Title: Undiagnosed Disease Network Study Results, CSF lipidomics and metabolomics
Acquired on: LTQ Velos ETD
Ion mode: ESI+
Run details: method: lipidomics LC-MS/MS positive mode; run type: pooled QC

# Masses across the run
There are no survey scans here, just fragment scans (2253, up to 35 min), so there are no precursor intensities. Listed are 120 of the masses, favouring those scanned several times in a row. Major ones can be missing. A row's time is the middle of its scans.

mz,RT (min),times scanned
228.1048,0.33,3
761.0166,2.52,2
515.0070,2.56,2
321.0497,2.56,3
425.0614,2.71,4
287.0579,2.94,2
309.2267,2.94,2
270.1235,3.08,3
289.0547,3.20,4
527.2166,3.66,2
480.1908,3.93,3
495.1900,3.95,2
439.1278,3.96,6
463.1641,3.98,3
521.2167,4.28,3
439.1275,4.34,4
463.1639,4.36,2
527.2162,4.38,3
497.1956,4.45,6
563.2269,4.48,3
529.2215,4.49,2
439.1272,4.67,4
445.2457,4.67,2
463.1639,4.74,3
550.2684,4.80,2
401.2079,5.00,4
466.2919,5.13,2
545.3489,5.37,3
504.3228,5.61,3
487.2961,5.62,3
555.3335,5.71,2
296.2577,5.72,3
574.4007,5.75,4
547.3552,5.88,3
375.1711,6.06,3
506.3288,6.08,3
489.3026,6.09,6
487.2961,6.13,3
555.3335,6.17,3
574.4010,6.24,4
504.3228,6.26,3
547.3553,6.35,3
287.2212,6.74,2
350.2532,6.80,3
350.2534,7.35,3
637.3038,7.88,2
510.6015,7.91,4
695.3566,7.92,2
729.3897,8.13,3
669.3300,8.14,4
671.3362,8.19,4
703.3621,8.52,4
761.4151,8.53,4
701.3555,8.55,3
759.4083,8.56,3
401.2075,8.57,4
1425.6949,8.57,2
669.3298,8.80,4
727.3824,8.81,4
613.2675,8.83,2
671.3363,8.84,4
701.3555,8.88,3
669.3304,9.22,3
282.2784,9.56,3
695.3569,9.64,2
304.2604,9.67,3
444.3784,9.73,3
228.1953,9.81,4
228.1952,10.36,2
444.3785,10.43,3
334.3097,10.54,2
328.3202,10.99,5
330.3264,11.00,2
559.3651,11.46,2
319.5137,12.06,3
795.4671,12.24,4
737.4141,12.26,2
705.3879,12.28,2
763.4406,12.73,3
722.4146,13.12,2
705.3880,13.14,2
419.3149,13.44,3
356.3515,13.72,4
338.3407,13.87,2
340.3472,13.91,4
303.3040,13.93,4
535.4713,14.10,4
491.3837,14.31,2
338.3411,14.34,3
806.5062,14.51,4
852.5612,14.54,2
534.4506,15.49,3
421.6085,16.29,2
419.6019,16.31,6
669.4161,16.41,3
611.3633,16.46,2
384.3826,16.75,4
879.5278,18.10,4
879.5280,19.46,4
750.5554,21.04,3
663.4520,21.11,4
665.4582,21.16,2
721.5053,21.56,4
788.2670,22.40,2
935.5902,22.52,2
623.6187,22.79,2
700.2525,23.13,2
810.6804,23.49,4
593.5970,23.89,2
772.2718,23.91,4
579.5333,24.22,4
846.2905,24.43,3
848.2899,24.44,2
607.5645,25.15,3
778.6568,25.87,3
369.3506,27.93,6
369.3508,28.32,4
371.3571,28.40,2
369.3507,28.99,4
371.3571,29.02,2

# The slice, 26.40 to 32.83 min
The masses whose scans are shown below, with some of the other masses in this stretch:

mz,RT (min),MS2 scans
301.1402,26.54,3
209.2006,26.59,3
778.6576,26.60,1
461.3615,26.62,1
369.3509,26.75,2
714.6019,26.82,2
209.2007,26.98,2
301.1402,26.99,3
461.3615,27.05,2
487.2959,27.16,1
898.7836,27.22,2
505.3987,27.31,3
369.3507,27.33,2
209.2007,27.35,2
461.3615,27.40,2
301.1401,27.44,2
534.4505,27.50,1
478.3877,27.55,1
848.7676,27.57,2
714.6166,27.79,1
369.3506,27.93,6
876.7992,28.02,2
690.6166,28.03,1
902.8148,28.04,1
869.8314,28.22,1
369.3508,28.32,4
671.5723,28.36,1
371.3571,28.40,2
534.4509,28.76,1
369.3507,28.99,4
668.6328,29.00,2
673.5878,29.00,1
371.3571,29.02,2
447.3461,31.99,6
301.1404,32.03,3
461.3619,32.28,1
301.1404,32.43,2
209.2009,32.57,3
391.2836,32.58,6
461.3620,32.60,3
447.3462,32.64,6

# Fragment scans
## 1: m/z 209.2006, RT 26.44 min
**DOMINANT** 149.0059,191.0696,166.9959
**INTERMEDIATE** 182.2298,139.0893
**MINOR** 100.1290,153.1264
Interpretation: Composition C13H25N2+; not identified further. This scan alone may not settle the call. Some main peaks are unassigned, so the spectrum may be mixed.

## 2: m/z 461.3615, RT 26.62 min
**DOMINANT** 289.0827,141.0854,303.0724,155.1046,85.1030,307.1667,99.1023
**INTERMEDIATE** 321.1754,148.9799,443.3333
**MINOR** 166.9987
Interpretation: Tentative composition C29H49O4+. This ion alone may not settle the call. Some main peaks are unassigned, so the spectrum may be mixed.

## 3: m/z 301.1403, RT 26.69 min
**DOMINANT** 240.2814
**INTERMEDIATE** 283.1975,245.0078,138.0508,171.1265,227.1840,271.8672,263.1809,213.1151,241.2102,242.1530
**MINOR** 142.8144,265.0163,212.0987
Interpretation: Composition C16H22NaO4+; not identified further. This ion alone may not settle the call.

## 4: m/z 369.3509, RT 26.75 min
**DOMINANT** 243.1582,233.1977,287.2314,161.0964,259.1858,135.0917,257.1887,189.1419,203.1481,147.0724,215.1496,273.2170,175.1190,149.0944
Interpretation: Composition C27H45+; not identified further. This scan alone may not settle the call. Some main peaks are unassigned, so the spectrum may be mixed.

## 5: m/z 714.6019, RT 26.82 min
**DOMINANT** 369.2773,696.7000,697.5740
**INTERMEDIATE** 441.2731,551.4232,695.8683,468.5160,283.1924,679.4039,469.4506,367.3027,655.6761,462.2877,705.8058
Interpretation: Tentative composition C45H80NO5+.

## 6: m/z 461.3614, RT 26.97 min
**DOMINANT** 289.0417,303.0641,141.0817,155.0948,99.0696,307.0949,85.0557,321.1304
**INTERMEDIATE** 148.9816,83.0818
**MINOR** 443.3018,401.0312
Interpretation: Tentative composition C29H49O4+. This scan alone may not settle the call. Some main peaks are unassigned, so the spectrum may be mixed.

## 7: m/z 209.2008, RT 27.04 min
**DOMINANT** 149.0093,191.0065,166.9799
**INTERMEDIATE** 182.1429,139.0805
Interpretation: Composition C13H25N2+; not identified further. This scan alone may not settle the call. Some main peaks are unassigned, so the spectrum may be mixed.

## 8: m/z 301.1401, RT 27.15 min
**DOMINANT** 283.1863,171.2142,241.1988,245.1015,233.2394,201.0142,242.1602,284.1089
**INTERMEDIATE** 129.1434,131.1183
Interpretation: Tentative composition C16H22NaO4+. This scan alone may not settle the call.

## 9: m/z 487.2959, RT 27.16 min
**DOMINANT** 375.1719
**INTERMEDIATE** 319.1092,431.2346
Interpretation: [M+H]+ of C29H43O4P; best candidate, uncertain: CC(C)(C)c1cc2c(c(C(C)(C)C)c1)OP(=O)(O)Oc1c(cc(C(C)(C)C)cc1C(C)(C)C)C2.
Assigned peaks: 431.2346 = C25H36O4P+ (loss of C4H8); 375.1719 = C21H28O4P+; 319.1092 = C17H20O4P+
Structure candidates for C29H43O4P [M+H]+, most likely first: 54% CC(C)(C)c1cc2c(c(C(C)(C)C)c1)OP(=O)(O)Oc1c(cc(C(C)(C)C)cc1C(C)(C)C)C2; 4% CC(C)(C)c1ccc2c(C(C)(C)C)c1Cc1c(C(C)(C)C)ccc(c1C(C)(C)C)OP(=O)(O)O2; 4% COP1(=O)Oc2c(cc(C(C)(C)C)cc2C(C)(C)C)-c2cc(C(C)(C)C)cc(C(C)(C)C)c2O1; 4% CC(C)(C)c1cc2c(c(C(C)(C)C)c1)Cc1c(cc(C(C)(C)C)cc1C(C)(C)C)OP(=O)(O)O2; 34% none of these

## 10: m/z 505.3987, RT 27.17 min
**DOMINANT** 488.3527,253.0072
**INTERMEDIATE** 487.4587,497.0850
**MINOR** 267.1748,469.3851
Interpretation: Tentative composition C30H53N2O4+. This scan alone may not settle the call. Some main peaks are unassigned, so the spectrum may be mixed.

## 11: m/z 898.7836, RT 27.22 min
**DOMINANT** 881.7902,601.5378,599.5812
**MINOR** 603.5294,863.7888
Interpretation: Tentative composition C57H104NO6+. This scan alone may not settle the call.

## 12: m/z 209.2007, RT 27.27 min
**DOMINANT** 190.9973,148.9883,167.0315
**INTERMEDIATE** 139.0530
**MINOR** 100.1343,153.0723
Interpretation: Composition C13H25N2+; not identified further. This scan alone may not settle the call. Some main peaks are unassigned, so the spectrum may be mixed.

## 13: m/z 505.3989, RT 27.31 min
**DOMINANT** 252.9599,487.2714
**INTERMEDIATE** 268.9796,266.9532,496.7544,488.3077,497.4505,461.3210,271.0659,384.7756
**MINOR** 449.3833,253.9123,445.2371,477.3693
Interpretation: Tentative composition C30H53N2O4+. This scan alone may not settle the call. Some main peaks are unassigned, so the spectrum may be mixed.

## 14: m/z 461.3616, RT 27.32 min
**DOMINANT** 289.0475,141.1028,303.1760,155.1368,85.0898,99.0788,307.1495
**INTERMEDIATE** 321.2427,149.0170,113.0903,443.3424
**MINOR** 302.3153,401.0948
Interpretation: Composition C29H49O4+; not identified further. This scan alone may not settle the call. Some main peaks are unassigned, so the spectrum may be mixed.

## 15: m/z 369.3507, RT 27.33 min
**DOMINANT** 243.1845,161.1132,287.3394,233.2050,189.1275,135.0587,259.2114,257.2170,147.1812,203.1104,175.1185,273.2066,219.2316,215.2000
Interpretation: Composition C27H45+; not identified further. This scan alone may not settle the call. Some main peaks are unassigned, so the spectrum may be mixed.

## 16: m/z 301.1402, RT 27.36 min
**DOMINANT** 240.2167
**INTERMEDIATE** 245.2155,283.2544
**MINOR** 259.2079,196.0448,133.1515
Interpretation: Tentative composition C16H22NaO4+. This scan alone may not settle the call.

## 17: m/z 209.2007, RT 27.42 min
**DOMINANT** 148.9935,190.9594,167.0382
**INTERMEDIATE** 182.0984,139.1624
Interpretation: Composition C13H25N2+; not identified further. This scan alone may not settle the call. Some main peaks are unassigned, so the spectrum may be mixed.

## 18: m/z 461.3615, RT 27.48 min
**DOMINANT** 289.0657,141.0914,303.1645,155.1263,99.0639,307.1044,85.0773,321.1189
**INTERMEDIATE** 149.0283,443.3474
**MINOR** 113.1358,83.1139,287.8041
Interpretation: Tentative composition C29H49O4+. Some main peaks are unassigned, so the spectrum may be mixed.

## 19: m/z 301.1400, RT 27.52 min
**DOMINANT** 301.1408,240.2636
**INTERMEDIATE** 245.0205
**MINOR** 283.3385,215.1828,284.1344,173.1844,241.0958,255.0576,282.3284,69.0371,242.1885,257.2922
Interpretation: Tentative composition C16H22NaO4+. This scan alone may not settle the call.

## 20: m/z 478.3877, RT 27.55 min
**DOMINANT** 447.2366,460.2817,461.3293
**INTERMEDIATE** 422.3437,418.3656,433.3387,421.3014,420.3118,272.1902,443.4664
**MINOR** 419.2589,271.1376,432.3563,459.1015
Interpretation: Tentative composition C29H52NO4+. Some main peaks are unassigned, so the spectrum may be mixed.

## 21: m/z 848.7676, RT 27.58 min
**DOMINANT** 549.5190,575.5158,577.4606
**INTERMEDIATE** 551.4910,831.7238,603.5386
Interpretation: Composition C53H102NO6+; not identified further. This scan alone may not settle the call.

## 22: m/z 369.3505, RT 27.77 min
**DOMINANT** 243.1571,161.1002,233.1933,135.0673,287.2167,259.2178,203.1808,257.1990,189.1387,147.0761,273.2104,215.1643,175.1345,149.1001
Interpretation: Composition C27H45+; not identified further. This scan alone may not settle the call. Some main peaks are unassigned, so the spectrum may be mixed.

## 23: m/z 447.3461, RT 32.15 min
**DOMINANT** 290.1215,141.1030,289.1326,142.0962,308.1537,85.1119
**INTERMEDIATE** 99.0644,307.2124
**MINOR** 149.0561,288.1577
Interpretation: Tentative composition C28H47O4+. This scan alone may not settle the call. Some main peaks are unassigned, so the spectrum may be mixed.

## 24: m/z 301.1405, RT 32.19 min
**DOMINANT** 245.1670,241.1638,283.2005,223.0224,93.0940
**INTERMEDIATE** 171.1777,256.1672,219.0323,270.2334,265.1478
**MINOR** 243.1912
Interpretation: Composition C16H22NaO4+; not identified further. This ion alone may not settle the call.

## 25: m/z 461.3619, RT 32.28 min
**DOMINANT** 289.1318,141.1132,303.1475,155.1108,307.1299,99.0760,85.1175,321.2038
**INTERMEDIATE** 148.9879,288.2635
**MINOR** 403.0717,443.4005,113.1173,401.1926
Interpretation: Tentative composition C29H49O4+. This ion alone may not settle the call. Some main peaks are unassigned, so the spectrum may be mixed.

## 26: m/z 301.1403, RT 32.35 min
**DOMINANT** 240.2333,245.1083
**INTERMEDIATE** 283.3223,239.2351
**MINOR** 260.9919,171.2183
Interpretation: Tentative composition C16H22NaO4+. This scan alone may not settle the call.

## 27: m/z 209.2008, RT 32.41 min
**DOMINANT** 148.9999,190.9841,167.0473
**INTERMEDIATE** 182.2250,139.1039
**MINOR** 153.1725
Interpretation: Tentative composition C13H25N2+. This scan alone may not settle the call. Some main peaks are unassigned, so the spectrum may be mixed.

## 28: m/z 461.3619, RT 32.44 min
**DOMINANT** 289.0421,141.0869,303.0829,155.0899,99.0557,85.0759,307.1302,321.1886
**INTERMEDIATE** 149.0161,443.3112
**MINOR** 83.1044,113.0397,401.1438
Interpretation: Tentative composition C29H49O4+. This ion alone may not settle the call. Some main peaks are unassigned, so the spectrum may be mixed.

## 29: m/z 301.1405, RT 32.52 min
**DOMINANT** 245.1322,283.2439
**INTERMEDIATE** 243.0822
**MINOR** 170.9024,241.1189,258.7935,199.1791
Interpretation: Tentative composition C16H22NaO4+. This scan alone may not settle the call.

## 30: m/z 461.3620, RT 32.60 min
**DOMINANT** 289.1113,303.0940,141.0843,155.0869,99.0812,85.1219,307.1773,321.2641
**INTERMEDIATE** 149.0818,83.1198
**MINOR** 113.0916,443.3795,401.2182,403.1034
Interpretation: Tentative composition C29H49O4+. This ion alone may not settle the call. Some main peaks are unassigned, so the spectrum may be mixed.

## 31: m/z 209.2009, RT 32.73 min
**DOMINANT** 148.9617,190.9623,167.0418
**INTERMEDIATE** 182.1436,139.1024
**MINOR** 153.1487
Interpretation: Likely siloxane background ion. This scan alone may not settle the call.

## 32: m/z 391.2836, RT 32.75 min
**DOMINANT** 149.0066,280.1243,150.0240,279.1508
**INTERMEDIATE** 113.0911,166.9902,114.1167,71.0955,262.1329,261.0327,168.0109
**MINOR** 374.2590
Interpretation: Tentative composition C24H39O4+. This scan alone may not settle the call. Some main peaks are unassigned, so the spectrum may be mixed.

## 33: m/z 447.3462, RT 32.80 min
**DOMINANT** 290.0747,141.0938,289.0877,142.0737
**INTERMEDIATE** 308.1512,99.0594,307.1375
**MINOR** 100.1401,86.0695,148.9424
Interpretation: Tentative composition C28H47O4+. This scan alone may not settle the call. Some main peaks are unassigned, so the spectrum may be mixed.

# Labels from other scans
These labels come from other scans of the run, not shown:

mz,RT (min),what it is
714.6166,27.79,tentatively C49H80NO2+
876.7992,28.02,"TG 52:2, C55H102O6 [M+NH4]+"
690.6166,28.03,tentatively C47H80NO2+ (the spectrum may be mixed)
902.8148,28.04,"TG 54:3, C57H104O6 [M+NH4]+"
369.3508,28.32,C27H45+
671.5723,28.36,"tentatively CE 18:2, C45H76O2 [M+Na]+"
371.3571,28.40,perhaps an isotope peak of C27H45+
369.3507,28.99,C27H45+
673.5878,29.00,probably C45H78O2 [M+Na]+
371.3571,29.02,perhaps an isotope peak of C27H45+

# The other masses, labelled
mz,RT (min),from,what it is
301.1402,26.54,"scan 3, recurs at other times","probably C16H22NaO4+ (perhaps background, or a peak's tail)"
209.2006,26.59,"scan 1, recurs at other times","probably C13H25N2+ (the spectrum may be mixed) (perhaps background, or a peak's tail)"
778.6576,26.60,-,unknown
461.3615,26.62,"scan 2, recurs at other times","tentatively C29H49O4+ (the spectrum may be mixed) (perhaps background, or a peak's tail)"
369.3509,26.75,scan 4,probably C27H45+ (the spectrum may be mixed)
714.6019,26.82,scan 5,tentatively C45H80NO5+
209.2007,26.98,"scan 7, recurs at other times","probably C13H25N2+ (the spectrum may be mixed) (perhaps background, or a peak's tail)"
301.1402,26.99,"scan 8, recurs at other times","tentatively C16H22NaO4+ (perhaps background, or a peak's tail)"
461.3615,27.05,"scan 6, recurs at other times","tentatively C29H49O4+ (the spectrum may be mixed) (perhaps background, or a peak's tail)"
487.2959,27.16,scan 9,"tentatively CC(C)(C)c1cc2c(c(C(C)(C)C)c1)OP(=O)(O)Oc1c(cc(C(C)(C)C)cc1C(C)(C)C)C2, C29H43O4P [M+H]+, usually a lab contaminant"
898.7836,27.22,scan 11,tentatively C57H104NO6+
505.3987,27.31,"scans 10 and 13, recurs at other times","tentatively C30H53N2O4+ (the spectrum may be mixed) (perhaps background, or a peak's tail)"
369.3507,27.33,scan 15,probably C27H45+ (the spectrum may be mixed)
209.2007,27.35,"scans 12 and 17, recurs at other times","probably C13H25N2+ (the spectrum may be mixed) (perhaps background, or a peak's tail)"
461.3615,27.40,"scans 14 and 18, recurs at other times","probably C29H49O4+ (the spectrum may be mixed) (perhaps background, or a peak's tail)"
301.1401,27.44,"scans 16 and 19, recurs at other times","tentatively C16H22NaO4+ (perhaps background, or a peak's tail)"
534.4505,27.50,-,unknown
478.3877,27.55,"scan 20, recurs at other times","tentatively C29H52NO4+ (the spectrum may be mixed) (perhaps background, or a peak's tail)"
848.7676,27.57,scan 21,probably C53H102NO6+
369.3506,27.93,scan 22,probably C27H45+ (the spectrum may be mixed)
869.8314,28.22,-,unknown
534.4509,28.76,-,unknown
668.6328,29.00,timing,probably [M+NH4]+ of the molecule that gives 673.5878 (C45H78O2)
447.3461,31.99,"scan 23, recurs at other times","tentatively C28H47O4+ (the spectrum may be mixed) (perhaps background, or a peak's tail)"
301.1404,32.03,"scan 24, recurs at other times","probably C16H22NaO4+ (perhaps background, or a peak's tail)"
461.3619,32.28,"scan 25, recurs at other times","tentatively C29H49O4+ (the spectrum may be mixed) (perhaps background, or a peak's tail)"
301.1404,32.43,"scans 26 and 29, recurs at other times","tentatively C16H22NaO4+ (perhaps background, or a peak's tail)"
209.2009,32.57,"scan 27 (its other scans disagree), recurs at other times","tentatively C13H25N2+ (the spectrum may be mixed) (perhaps background, or a peak's tail)"
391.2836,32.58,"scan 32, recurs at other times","tentatively C24H39O4+ (the spectrum may be mixed) (perhaps background, or a peak's tail)"
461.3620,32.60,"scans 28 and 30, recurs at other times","tentatively C29H49O4+ (the spectrum may be mixed) (perhaps background, or a peak's tail)"
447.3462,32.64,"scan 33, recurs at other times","tentatively C28H47O4+ (the spectrum may be mixed) (perhaps background, or a peak's tail)"

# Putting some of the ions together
- At 29.00 min, 2 masses probably come from one molecule, C45H78O2: 673.5878 [M+Na]+ and 668.6328 [M+NH4]+.